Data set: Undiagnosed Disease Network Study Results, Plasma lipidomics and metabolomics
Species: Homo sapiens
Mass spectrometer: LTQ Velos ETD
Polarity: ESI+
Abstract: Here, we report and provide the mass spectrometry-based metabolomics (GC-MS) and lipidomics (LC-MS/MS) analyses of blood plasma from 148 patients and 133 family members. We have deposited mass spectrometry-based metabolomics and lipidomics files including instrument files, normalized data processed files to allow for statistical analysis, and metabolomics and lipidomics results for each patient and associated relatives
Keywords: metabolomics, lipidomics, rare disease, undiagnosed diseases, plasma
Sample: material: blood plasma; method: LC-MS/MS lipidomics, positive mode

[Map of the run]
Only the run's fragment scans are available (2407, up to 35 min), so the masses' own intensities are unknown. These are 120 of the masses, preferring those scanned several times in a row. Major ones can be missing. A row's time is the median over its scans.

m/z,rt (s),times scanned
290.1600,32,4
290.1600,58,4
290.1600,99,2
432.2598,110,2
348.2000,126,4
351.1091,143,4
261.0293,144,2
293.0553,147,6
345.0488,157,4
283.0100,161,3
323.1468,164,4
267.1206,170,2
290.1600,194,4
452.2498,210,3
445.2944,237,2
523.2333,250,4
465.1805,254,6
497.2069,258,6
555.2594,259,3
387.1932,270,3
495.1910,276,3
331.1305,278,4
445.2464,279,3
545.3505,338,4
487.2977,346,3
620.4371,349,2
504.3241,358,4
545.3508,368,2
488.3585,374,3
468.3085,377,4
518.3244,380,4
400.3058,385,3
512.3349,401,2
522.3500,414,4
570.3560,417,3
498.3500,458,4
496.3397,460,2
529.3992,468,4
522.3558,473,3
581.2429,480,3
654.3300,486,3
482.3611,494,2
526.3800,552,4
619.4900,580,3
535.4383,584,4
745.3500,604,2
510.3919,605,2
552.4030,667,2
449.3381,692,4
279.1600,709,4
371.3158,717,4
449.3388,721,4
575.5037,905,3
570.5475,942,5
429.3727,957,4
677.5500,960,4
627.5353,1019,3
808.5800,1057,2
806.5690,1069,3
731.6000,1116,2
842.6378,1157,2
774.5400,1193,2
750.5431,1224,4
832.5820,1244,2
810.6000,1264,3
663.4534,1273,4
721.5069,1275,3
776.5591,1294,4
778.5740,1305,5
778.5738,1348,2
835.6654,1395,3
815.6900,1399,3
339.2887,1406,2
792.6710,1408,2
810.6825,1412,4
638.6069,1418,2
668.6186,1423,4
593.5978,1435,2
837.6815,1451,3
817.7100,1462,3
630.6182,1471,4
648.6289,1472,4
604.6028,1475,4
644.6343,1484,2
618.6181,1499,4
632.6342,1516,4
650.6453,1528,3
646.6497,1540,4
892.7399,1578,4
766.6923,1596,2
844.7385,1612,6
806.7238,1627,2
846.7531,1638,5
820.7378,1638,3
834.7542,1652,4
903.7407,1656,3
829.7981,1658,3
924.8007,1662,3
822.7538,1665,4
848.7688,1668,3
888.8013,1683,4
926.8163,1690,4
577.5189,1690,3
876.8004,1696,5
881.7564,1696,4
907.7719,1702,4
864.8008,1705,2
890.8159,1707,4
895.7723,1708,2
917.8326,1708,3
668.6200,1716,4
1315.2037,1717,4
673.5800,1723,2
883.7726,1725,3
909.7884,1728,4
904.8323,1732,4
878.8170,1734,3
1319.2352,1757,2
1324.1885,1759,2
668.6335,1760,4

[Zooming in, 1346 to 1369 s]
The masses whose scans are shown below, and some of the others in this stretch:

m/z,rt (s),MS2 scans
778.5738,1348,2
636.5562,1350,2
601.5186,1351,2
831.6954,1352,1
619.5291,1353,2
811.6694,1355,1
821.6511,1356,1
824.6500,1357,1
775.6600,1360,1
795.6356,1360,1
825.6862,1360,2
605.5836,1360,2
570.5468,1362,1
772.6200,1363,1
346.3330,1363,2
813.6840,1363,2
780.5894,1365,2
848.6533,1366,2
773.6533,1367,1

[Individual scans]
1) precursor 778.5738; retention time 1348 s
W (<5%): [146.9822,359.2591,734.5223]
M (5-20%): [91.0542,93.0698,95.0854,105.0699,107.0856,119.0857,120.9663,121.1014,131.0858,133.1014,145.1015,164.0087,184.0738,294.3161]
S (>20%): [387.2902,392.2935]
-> Composition C45H81NO7P+; not identified further. Confidence 1.00. Likely class: Glycerophospholipids.
Fragment ions:
- 91.0542 C7H7+
- 93.0698 C7H9+
- 95.0854 C7H11+
- 105.0699 C8H9+
- 107.0856 C8H11+
- 119.0857 C9H11+
- 121.1014 C9H13+
- 131.0858 C10H11+
- 133.1014 C10H13+
- 145.1015 C11H13+
- 184.0738 C5H15NO4P+
- 294.3161 C20H40N+
- 359.2591 C23H35O3+
- 387.2902 C25H39O3+

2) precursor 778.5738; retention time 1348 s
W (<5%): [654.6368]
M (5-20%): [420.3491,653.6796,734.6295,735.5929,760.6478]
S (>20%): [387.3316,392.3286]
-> Composition C45H81NO7P+; not identified further. This scan alone may not settle the call. Confidence 0.98.
Fragment ions:
- 392.3286 C21H47NO3P+
- 420.3491 C26H46NO3+

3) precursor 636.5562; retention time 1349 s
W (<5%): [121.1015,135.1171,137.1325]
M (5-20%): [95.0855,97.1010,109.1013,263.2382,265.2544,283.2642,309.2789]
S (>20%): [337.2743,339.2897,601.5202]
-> DG 18:1_18:2, C39H70O5, [M+NH4]+; diacylglycerol by its class-specific fragments.
Fragment ions:
- 95.0855 C7H11+
- 97.1010 C7H13+
- 109.1013 C8H13+
- 121.1015 C9H13+
- 135.1171 C10H15+
- 137.1325 C10H17+
- 263.2382 C18H31O+
- 283.2642 C18H35O2+
- 309.2789 C20H37O2+
- 337.2743 C21H37O3+
- 339.2897 C21H39O3+
- 601.5202 C39H69O4+ (H2O + NH3 lost)

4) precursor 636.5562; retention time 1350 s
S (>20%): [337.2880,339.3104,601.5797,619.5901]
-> Reads as inorganic or metal-containing ion. Confidence 0.80.

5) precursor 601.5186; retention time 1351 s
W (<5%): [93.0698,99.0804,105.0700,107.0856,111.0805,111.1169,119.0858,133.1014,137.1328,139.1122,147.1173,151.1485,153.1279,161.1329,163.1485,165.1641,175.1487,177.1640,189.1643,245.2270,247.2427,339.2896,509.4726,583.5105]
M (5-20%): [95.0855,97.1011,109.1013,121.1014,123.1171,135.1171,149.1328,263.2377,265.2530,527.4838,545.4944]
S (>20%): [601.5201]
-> Best ion formula, uncertain: C39H69O4+. Confidence 0.85.
Fragment ions:
- 93.0698 C7H9+
- 95.0855 C7H11+
- 97.1011 C7H13+
- 99.0804 C6H11O+
- 105.0700 C8H9+
- 107.0856 C8H11+
- 109.1013 C8H13+
- 111.0805 C7H11O+
- 111.1169 C8H15+
- 119.0858 C9H11+
- 121.1014 C9H13+
- 123.1171 C9H15+
- 133.1014 C10H13+
- 135.1171 C10H15+
- 137.1328 C10H17+
- 139.1122 C9H15O+
- 147.1173 C11H15+
- 149.1328 C11H17+
- 151.1485 C11H19+
- 153.1279 C10H17O+
- 161.1329 C12H17+
- 163.1485 C12H19+
- 165.1641 C12H21+
- 175.1487 C13H19+
- 177.1640 C13H21+
- 189.1643 C14H21+
- 245.2270 C18H29+
- 247.2427 C18H31+
- 263.2377 C18H31O+
- 265.2530 C18H33O+
- 339.2896 C21H39O3+
- 509.4726 C36H61O+ (C3H8O3 lost)
- 527.4838 C36H63O2+ (C3H6O2 lost)
- 545.4944 C36H65O3+ (C3H4O lost)
- 583.5105 C39H67O3+ (H2O lost)
- 601.5201 precursor

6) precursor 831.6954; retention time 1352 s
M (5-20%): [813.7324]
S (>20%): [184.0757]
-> C47H96N2O7P+; most likely C47H95N2O7P as [M+H]+. No structure assigned. Confidence 0.82.
Fragment ions:
- 184.0757 C12H10NO+

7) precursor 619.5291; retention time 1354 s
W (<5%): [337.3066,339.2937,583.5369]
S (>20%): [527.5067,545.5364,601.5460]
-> Appears at about the same time as scan 3, and together they fit one molecule, C39H70O5, as [M+NH4]+ there and [M+H]+ here. That would make the ion C39H71O5+.

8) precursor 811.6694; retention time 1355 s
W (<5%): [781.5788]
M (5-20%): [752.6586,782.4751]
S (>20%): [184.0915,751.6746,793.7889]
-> Best ion formula, uncertain: C47H92N2O6P+. This scan alone may not settle the call. Much of the strong signal is not assigned to this ion.

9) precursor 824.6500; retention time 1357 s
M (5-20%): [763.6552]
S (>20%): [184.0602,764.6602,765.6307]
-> Best ion formula, uncertain: C48H91NO7P+. This scan alone may not settle the call.

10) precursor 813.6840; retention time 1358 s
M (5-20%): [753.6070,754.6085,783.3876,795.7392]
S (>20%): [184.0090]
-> Best ion formula, uncertain: C47H94N2O6P+. This scan alone may not settle the call.

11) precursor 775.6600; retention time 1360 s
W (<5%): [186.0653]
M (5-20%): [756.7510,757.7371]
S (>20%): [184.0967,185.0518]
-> A weak lead: PE-Cer 42:1;O2, C44H89N2O6P, [M+H]+. What was isolated is the M+2 isotope of that ion. Confidence 0.64.

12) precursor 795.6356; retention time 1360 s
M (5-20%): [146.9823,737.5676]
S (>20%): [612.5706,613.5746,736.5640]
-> C44H89N2NaO6P+; most likely C44H89N2O6P as [M+Na]+. No structure assigned. Confidence 0.78.
Fragment ions:
- 146.9823 C2H5NaO4P+
- 736.5640 C41H80NNaO6P+ (C3H9N lost)

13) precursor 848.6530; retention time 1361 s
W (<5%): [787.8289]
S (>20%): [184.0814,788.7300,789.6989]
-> Best ion formula, uncertain: C50H91NO7P+.

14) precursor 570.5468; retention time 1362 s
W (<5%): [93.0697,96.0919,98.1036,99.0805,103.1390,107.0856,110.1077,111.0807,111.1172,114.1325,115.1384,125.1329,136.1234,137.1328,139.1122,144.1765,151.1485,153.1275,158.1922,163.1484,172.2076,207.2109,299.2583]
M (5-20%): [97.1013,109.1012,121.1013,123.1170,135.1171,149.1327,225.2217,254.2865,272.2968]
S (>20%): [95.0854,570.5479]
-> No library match. No confident formula. By mass alone: 163.1484 C12H19+, 151.1485 C11H19+, 149.1327 C11H17+, 139.1122 C9H15O+, 137.1328 C10H17+, 135.1171 C10H15+, 125.1329 C9H17+, 123.1170 C9H15+, 121.1013 C9H13+, 111.1172 C8H15+, 111.0807 C7H11O+, 109.1012 C8H13+, 107.0856 C8H11+, 97.1013 C7H13+, 95.0854 C7H11+, 93.0697 C7H9+.

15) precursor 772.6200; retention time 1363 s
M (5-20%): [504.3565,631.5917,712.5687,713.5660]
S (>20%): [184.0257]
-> Composition C44H87NO7P+; not identified further. This scan alone may not settle the call.

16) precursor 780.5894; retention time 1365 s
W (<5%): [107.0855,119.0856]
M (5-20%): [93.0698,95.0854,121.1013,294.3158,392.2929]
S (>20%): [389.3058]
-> Composition C45H83NO7P+; not identified further. Confidence 1.00. Likely class: Glycerophospholipids.
Fragment ions:
- 93.0698 C7H9+
- 95.0854 C7H11+
- 107.0855 C8H11+
- 119.0856 C9H11+
- 121.1013 C9H13+
- 294.3158 C20H40N+
- 389.3058 C25H41O3+
- 392.2929 C20H43NO4P+

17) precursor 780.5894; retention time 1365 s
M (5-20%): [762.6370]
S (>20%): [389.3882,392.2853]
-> Composition C45H83NO7P+; not identified further. Confidence 0.92. Likely class: Glycerophospholipids. This scan alone may not settle the call.

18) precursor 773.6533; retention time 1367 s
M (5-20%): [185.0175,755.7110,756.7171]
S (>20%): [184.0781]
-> Best ion formula, uncertain: C44H90N2O6P+. This scan alone may not settle the call. Much of the strong signal is not assigned to this ion.

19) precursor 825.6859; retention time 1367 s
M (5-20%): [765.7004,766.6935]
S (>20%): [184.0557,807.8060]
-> Best ion formula, uncertain: C48H94N2O6P+. This scan alone may not settle the call. Much of the strong signal is not assigned to this ion.

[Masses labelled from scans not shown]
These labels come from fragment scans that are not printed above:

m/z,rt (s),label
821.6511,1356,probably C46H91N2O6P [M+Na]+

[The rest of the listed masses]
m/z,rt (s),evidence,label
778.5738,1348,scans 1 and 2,C45H81NO7P+
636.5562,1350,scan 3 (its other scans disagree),"DG 18:1_18:2, C39H70O5 [M+NH4]+"
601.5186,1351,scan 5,tentatively C39H69O4+
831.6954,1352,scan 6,probably C47H95N2O7P [M+H]+
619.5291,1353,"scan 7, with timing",probably [M+H]+ of the molecule that gives 636.5562 (DG 18:1_18:2)
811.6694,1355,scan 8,tentatively C47H92N2O6P+ (the spectrum may be mixed)
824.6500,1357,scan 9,tentatively C48H91NO7P+
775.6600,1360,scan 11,perhaps an isotope peak of C44H90N2O6P+
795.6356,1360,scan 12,probably C44H89N2O6P [M+Na]+
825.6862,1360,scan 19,tentatively C48H94N2O6P+ (the spectrum may be mixed)
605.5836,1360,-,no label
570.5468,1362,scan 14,no label
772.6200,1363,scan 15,probably C44H87NO7P+
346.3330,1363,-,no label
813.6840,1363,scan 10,tentatively C47H94N2O6P+
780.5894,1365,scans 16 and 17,C45H83NO7P+
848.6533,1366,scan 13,tentatively C50H91NO7P+
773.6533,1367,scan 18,tentatively C44H90N2O6P+ (the spectrum may be mixed)

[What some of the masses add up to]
- At 1350 s, 2 masses probably come from one molecule, DG 18:1_18:2 (C39H70O5): 636.5562 [M+NH4]+ and 619.5291 [M+H]+.